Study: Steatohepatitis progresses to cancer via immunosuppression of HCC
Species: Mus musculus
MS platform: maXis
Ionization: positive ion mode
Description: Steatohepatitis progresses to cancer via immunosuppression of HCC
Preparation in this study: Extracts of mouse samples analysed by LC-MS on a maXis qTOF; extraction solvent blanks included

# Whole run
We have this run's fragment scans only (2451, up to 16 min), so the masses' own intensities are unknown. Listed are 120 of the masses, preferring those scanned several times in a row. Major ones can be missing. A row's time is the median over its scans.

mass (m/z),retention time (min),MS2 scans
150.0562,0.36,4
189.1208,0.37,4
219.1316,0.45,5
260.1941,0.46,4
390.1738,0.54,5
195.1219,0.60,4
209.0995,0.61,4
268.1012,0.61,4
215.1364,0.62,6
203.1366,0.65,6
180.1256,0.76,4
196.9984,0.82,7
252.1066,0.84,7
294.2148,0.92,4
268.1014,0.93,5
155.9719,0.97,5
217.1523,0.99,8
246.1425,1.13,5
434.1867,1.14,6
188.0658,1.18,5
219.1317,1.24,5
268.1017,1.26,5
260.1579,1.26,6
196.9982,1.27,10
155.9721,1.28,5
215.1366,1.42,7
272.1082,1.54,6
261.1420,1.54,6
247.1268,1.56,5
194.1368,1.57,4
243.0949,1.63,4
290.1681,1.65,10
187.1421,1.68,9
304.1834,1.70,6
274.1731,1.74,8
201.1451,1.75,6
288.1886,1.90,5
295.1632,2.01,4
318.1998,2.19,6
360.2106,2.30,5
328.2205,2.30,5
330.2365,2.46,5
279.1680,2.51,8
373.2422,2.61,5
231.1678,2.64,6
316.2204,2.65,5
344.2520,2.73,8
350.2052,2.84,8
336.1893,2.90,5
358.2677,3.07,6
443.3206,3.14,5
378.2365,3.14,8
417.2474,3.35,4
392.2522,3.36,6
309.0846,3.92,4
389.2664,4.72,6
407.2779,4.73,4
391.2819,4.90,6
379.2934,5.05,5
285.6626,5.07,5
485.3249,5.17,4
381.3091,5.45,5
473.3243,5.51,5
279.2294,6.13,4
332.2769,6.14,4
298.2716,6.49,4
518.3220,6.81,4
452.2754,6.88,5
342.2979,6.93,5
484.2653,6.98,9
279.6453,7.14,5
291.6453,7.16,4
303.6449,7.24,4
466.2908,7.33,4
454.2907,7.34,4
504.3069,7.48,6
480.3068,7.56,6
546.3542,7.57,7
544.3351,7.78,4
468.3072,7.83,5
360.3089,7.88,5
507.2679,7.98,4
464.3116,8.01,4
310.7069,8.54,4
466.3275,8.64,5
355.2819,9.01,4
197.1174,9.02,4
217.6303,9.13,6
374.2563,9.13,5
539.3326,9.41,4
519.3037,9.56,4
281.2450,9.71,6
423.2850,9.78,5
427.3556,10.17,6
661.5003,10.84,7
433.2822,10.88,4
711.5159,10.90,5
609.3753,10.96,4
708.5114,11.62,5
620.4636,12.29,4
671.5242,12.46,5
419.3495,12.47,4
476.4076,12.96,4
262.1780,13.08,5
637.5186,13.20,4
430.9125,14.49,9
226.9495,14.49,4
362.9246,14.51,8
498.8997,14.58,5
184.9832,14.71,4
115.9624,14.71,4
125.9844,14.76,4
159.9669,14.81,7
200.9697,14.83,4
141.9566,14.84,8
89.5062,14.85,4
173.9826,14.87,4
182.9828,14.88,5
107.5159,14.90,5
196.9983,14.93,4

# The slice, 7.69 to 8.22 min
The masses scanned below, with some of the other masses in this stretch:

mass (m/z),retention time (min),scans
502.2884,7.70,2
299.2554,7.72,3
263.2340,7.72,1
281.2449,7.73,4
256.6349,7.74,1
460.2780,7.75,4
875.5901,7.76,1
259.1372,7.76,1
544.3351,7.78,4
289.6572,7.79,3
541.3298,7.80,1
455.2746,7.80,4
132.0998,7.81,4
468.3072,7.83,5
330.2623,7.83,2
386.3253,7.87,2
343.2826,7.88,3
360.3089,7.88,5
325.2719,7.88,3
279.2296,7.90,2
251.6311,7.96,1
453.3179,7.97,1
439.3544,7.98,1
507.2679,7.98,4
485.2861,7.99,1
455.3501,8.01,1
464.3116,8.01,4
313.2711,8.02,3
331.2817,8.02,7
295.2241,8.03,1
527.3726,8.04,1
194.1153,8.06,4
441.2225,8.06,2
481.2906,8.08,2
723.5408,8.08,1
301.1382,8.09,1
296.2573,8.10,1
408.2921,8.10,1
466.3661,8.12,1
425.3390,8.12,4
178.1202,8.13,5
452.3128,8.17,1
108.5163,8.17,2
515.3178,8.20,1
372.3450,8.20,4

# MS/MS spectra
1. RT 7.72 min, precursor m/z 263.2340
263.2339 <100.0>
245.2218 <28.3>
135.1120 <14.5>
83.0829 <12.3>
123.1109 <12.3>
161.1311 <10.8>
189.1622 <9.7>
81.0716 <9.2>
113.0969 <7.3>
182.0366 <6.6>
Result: Composition C18H31O+; not identified further. This scan alone may not settle the call.

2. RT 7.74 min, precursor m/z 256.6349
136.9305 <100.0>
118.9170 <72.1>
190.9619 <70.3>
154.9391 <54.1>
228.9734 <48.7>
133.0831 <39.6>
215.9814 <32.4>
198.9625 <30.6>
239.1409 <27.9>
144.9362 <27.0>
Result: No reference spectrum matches. No confident formula.

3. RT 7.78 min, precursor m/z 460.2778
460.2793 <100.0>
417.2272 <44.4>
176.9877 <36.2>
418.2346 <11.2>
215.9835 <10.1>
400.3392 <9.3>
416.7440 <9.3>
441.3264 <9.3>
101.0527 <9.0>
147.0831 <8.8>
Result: Best ion formula, uncertain: C21H44NNaO6P+. This scan alone may not settle the call.

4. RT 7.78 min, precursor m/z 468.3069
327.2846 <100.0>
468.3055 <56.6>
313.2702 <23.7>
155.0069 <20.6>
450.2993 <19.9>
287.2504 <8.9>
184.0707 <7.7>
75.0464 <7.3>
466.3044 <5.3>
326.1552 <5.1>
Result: Composition C22H47NO7P+; not identified further.

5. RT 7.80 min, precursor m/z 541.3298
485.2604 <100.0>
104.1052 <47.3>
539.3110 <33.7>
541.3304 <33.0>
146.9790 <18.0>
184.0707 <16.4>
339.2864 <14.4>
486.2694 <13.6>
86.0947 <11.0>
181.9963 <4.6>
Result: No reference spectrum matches. No confident formula. By mass alone: 104.1052 C5H14NO+, 86.0947 C5H12N+.

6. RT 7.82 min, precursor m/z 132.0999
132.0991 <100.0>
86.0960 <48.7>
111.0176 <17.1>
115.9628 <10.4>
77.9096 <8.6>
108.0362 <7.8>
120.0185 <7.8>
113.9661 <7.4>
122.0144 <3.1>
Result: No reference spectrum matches. No confident formula. By mass alone: 86.0960 C5H12N+.

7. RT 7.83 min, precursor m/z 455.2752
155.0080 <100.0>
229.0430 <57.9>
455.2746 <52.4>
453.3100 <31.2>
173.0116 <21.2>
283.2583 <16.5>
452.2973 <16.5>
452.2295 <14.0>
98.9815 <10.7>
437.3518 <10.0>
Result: Best ion formula, uncertain: C21H44O8P+. This scan alone may not settle the call. Much of the strong signal is not assigned to this ion.

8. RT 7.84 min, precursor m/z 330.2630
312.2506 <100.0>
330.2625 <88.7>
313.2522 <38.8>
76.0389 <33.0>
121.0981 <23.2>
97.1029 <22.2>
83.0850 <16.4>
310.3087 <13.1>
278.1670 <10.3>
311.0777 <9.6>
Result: Likely formula C18H35NO4 ([M+H]+, ion C18H36NO4+). Estimated probability 0.74.
Assigned peaks: m/z 76.0389 C2H6NO2+; m/z 83.0850 C6H11+; m/z 312.2506 C18H34NO3+ (loss of H2O); m/z 330.2625 C18H36NO4+ precursor

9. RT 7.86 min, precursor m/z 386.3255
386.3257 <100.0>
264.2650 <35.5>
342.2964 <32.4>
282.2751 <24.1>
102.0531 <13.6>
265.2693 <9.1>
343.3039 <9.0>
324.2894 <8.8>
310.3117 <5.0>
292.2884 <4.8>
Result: Best ion formula, uncertain: C22H44NO4+.

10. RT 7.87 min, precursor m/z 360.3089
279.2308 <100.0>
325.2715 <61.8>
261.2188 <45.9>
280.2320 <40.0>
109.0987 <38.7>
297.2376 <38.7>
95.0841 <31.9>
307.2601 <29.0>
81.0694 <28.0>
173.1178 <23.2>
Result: Likely formula C20H38O4 ([M+NH4]+, ion C20H42NO4+). Estimated probability 0.90. Likely class: Fatty Acyls.
Assigned peaks: m/z 81.0694 C6H9+; m/z 95.0841 C7H11+; m/z 173.1178 C9H17O3+ (loss of C11H25NO); m/z 261.2188 C18H29O+; m/z 279.2308 C18H31O2+; m/z 307.2601 C20H35O2+ (loss of 2 H2O + NH3); m/z 325.2715 C20H37O3+ (loss of H2O + NH3)

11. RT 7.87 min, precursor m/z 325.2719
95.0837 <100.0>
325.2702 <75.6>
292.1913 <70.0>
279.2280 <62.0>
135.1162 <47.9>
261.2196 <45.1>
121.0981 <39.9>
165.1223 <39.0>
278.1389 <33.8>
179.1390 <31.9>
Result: Comes out with scan 10, and together they fit one molecule, C20H38O4, as [M+NH4]+ there and [M+H-H2O]+ here. So this ion is probably C20H37O3+.

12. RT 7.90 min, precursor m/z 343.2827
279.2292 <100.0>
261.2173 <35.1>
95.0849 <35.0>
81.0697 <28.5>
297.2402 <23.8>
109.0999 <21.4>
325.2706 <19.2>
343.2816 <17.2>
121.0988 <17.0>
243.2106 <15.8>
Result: Appears at about the same time as scan 10, and together they fit one molecule, C20H38O4, as [M+NH4]+ there and [M+H]+ here. So this ion is probably C20H39O4+.
Assigned peaks: m/z 81.0697 C6H9+; m/z 95.0849 C7H11+; m/z 109.0999 C8H13+; m/z 243.2106 C18H27+; m/z 279.2292 C18H31O2+; m/z 297.2402 C18H33O3+ (loss of C2H6O); m/z 325.2706 C20H37O3+ (loss of H2O); m/z 343.2816 C20H39O4+ precursor

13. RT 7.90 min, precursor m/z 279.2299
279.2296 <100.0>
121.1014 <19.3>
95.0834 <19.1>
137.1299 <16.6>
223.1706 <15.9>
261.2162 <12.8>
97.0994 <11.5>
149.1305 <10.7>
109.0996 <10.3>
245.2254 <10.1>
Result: Best ion formula, uncertain: C18H31O2+.

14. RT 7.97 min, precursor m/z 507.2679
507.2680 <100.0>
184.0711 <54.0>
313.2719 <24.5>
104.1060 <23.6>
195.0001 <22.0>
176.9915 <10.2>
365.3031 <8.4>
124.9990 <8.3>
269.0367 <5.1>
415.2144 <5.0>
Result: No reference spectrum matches. Formula candidates: C24H40N2NaO8+, score 0.27. By mass alone: 104.1060 C5H14NO+.

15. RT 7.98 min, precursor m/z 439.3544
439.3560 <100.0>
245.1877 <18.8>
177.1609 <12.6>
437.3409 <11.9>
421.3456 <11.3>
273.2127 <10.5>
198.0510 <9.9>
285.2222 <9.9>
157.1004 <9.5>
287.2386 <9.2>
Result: Best ion formula, uncertain: C30H47O2+.

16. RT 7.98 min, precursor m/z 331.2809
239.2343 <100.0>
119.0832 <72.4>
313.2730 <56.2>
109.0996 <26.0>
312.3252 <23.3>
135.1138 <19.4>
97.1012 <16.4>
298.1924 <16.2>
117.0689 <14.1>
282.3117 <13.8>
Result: Likely formula C19H38O4 ([M+H]+, ion C19H39O4+). This scan alone may not settle the call. Estimated probability 0.77.
Assigned peaks: m/z 97.1012 C7H13+; m/z 109.0996 C8H13+; m/z 117.0689 C9H9+; m/z 239.2343 C16H31O+ (loss of C3H8O3); m/z 313.2730 C19H37O3+ (loss of H2O)

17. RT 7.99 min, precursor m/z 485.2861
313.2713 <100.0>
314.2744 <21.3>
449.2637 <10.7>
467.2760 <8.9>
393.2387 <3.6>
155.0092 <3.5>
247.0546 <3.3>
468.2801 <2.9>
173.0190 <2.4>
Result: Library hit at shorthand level: LPG 16:0 | C22H45O9P | [M+H]+. Compound class: lysophosphatidylglycerol.
Assigned peaks: m/z 155.0092 C3H8O5P+; m/z 173.0190 C3H10O6P+; m/z 313.2713 C19H37O3+ (loss of C3H9O6P); m/z 449.2637 C22H42O7P+ (loss of 2 H2O)

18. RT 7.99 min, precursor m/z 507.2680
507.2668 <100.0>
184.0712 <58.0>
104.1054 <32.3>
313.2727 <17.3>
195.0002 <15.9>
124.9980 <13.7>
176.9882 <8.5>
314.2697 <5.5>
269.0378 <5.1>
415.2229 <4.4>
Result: Comes out with scan 17, and the two masses fit one molecule, C22H45O9P, as [M+H]+ there and [M+Na]+ here. From this scan alone: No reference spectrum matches. Formula candidates: C24H40N2NaO8+, score 0.15. By mass alone: 104.1054 C5H14NO+.

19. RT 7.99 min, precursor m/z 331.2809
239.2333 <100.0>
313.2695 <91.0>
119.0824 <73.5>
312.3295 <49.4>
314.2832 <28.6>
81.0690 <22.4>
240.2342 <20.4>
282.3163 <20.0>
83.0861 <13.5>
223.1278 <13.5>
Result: Composition C19H39O4+; not identified further. This scan alone may not settle the call. Much of the strong signal is not assigned to this ion.

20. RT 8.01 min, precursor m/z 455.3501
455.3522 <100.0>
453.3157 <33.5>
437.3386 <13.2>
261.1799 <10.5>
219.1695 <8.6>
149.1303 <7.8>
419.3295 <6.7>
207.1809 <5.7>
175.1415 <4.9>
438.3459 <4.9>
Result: Best ion formula, uncertain: C30H47O3+.

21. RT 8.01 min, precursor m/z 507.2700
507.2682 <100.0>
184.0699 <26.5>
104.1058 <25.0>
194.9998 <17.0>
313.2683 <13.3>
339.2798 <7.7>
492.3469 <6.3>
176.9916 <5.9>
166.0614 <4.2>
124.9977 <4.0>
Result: Comes out with scan 17, and the two masses fit one molecule, C22H45O9P, as [M+H]+ there and [M+Na]+ here. From this scan alone: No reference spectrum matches. No confident formula. By mass alone: 104.1058 C5H14NO+.

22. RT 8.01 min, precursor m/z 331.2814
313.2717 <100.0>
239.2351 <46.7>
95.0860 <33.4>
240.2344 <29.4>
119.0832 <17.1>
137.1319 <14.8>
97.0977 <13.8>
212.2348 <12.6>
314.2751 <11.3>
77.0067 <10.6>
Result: Best ion formula, uncertain: C19H39O4+. Estimated probability 0.81.
Assigned peaks: m/z 95.0860 C7H11+; m/z 137.1319 C10H17+; m/z 239.2351 C16H31O+ (loss of C3H8O3); m/z 313.2717 C19H37O3+ (loss of H2O)

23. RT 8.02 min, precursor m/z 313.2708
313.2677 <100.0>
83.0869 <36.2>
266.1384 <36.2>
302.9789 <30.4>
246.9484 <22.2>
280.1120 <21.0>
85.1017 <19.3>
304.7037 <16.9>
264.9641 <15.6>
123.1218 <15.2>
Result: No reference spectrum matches. No confident formula. By mass alone: 85.1017 C6H13+, 83.0869 C6H11+.

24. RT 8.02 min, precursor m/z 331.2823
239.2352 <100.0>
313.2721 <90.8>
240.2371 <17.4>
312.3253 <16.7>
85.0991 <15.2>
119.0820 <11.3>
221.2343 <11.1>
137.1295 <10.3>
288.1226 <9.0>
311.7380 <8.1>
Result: Likely formula C19H38O4 ([M+H]+, ion C19H39O4+). Estimated probability 0.82.
Assigned peaks: m/z 239.2352 C16H31O+ (loss of C3H8O3); m/z 313.2721 C19H37O3+ (loss of H2O)

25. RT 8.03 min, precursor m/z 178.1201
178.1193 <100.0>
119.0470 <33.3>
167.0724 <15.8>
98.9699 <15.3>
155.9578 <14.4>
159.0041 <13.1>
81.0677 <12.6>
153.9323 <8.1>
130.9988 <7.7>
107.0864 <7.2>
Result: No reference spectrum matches. No confident formula. Precursor loses C3H9N to 119.0470.

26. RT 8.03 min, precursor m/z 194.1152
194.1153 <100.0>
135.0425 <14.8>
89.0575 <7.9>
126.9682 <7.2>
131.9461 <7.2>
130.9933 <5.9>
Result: Best ion formula, uncertain: C11H16NO2+. This scan alone may not settle the call.

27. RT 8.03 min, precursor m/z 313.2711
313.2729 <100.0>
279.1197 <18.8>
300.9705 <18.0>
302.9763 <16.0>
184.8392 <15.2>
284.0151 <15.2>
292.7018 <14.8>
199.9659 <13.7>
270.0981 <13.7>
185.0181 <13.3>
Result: Best ion formula, uncertain: C19H37O3+. This ion alone may not settle the call. Much of the strong signal is not assigned to this ion.

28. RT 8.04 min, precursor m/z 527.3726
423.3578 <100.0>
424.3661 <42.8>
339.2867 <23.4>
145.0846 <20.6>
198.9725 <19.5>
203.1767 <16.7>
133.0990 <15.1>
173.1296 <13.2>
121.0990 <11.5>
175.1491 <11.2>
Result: Best ion formula, uncertain: C33H51O5+. This scan alone may not settle the call. Estimated probability 0.74.
Assigned peaks: m/z 145.0846 C7H13O3+; m/z 175.1491 C13H19+; m/z 339.2867 C21H39O3+ (loss of C12H12O2); m/z 423.3578 C30H47O+ (loss of C3H4O4)

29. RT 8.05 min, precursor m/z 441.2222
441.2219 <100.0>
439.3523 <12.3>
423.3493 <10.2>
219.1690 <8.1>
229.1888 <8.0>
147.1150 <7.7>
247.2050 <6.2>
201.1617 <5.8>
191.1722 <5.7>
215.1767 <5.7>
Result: Best ion formula, uncertain: C24H34NaO6+. This scan alone may not settle the call.

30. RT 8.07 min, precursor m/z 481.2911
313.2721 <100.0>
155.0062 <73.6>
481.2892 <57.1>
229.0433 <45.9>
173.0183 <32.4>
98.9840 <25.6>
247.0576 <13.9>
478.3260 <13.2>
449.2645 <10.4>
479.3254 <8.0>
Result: Best ion formula, uncertain: C23H46O8P+. This ion alone may not settle the call.

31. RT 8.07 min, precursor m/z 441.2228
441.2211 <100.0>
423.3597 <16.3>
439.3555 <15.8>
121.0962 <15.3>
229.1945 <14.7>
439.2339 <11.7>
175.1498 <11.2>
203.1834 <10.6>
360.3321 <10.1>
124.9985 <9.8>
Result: Best ion formula, uncertain: C24H34NaO6+. This scan alone may not settle the call.

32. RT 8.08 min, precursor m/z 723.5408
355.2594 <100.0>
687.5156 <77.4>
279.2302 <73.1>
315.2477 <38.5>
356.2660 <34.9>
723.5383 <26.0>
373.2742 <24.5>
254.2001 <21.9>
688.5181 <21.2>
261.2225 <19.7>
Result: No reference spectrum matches. No confident formula. Precursor loses 2 H2O to 687.5156.

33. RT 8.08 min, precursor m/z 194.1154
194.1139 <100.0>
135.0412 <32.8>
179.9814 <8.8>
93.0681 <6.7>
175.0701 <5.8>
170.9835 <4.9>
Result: Best ion formula, uncertain: C9H17NNaO2+. Estimated probability 0.62.
Assigned peaks: m/z 135.0412 C6H8NaO2+ (loss of C3H9N); m/z 194.1139 C9H17NNaO2+ precursor

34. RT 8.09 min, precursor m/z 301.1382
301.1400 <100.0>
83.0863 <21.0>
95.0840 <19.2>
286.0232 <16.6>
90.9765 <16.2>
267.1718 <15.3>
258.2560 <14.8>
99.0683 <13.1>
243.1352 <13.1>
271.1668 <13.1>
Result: Best ion formula, uncertain: C16H22NaO4+. This scan alone may not settle the call.

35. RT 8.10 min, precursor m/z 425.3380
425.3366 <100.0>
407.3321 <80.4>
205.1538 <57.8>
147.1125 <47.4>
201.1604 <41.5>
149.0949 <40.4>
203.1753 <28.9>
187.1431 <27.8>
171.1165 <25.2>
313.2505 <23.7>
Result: Composition C29H45O2+; not identified further. This scan alone may not settle the call. Much of the strong signal is not assigned to this ion.

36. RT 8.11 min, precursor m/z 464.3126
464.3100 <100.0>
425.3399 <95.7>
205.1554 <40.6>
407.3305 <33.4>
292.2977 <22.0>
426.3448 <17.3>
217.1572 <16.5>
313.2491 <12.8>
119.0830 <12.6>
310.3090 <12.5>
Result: Best ion formula, uncertain: C23H47NO6P+. This scan alone may not settle the call. Much of the strong signal is not assigned to this ion.

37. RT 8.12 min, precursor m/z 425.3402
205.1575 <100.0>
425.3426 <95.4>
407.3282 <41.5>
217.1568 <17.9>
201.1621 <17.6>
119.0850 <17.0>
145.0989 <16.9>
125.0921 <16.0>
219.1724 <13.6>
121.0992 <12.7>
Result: Likely formula C29H44O2 ([M+H]+, ion C29H45O2+). Estimated probability 0.74. Likely class: Prenol lipids.
Assigned peaks: m/z 119.0850 C9H11+; m/z 201.1621 C15H21+; m/z 205.1575 C14H21O+; m/z 217.1568 C15H21O+; m/z 219.1724 C15H23O+; m/z 407.3282 C29H43O+ (loss of H2O); m/z 425.3426 C29H45O2+ precursor

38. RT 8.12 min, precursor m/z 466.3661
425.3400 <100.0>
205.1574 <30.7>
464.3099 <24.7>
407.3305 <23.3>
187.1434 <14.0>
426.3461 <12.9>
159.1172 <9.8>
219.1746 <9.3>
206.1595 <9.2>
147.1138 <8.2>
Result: Best ion formula, uncertain: C31H48NO2+. This ion alone may not settle the call. Estimated probability 0.84.
Assigned peaks: m/z 159.1172 C12H15+; m/z 205.1574 C14H21O+; m/z 219.1746 C15H23O+; m/z 407.3305 C29H43O+ (loss of C2H5NO); m/z 425.3400 C29H45O2+ (loss of C2H3N)

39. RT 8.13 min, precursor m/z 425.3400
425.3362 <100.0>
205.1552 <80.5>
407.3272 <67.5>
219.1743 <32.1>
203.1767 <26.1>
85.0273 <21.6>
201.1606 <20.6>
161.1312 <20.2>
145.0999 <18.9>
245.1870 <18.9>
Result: Best ion formula, uncertain: C29H45O2+.

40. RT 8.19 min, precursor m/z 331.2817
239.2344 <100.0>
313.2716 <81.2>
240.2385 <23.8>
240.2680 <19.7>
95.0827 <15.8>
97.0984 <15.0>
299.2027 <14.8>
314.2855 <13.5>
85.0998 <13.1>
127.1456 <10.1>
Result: Tentatively the lipid MG 16:0 (C19H38O4, [M+H]+). Estimated probability 0.58.
Assigned peaks: m/z 85.0998 C6H13+; m/z 239.2344 C16H31O+ (loss of C3H8O3); m/z 313.2716 C19H37O3+ (loss of H2O)

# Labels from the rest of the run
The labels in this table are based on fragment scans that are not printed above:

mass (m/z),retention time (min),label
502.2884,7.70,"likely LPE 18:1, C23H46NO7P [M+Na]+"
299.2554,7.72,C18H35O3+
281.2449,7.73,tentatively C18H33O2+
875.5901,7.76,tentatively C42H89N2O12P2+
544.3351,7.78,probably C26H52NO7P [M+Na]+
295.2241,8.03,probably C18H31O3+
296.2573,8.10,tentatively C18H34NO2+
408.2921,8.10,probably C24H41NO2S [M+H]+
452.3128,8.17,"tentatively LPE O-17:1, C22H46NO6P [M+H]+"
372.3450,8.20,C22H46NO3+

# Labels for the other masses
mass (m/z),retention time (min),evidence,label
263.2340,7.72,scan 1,probably C18H31O+
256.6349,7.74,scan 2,unlabelled
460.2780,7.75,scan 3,tentatively C21H44NNaO6P+
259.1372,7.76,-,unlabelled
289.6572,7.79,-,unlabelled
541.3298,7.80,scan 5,unlabelled
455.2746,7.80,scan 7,tentatively C21H44O8P+ (the spectrum may be mixed)
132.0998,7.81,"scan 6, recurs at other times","unlabelled (perhaps background, or a peak's tail)"
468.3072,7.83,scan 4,probably C22H47NO7P+
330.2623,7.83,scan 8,probably C18H35NO4 [M+H]+
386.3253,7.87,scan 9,tentatively C22H44NO4+
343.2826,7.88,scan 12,probably C20H38O4 [M+H]+
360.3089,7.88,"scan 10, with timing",probably [M+NH4]+ of the molecule that gives 343.2826 (C20H38O4)
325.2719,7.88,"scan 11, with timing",probably [M+H-H2O]+ of the molecule that gives 343.2826 (C20H38O4)
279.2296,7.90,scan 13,tentatively C18H31O2+
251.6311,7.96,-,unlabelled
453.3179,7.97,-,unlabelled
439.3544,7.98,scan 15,tentatively C30H47O2+
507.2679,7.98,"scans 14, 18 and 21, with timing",probably [M+Na]+ of the molecule that gives 485.2861 (putatively LPG 16:0)
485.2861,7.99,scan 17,"putatively LPG 16:0, C22H45O9P [M+H]+"
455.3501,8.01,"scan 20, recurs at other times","tentatively C30H47O3+ (perhaps background, or a peak's tail)"
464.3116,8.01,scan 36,tentatively C23H47NO6P+ (the spectrum may be mixed)
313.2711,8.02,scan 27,tentatively C19H37O3+ (the spectrum may be mixed)
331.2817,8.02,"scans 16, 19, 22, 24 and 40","tentatively MG 16:0, C19H38O4 [M+H]+"
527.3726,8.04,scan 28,tentatively C33H51O5+
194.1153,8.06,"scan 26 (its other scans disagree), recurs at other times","tentatively C11H16NO2+ (perhaps background, or a peak's tail)"
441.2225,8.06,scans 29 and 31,tentatively C24H34NaO6+
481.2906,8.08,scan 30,tentatively C23H46O8P+
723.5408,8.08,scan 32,unlabelled
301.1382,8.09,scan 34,tentatively C16H22NaO4+
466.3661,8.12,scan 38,tentatively C31H48NO2+
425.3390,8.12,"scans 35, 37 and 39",probably C29H44O2 [M+H]+
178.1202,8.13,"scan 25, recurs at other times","unlabelled (perhaps background, or a peak's tail)"
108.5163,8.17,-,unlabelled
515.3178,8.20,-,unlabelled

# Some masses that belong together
- At 7.88 min, 3 masses probably come from one molecule, C20H38O4: 343.2826 [M+H]+, 360.3089 [M+NH4]+ and 325.2719 [M+H-H2O]+.
- At 7.99 min, 2 masses probably come from one molecule, putatively LPG 16:0 (C22H45O9P): 485.2861 [M+H]+ and 507.2679 [M+Na]+.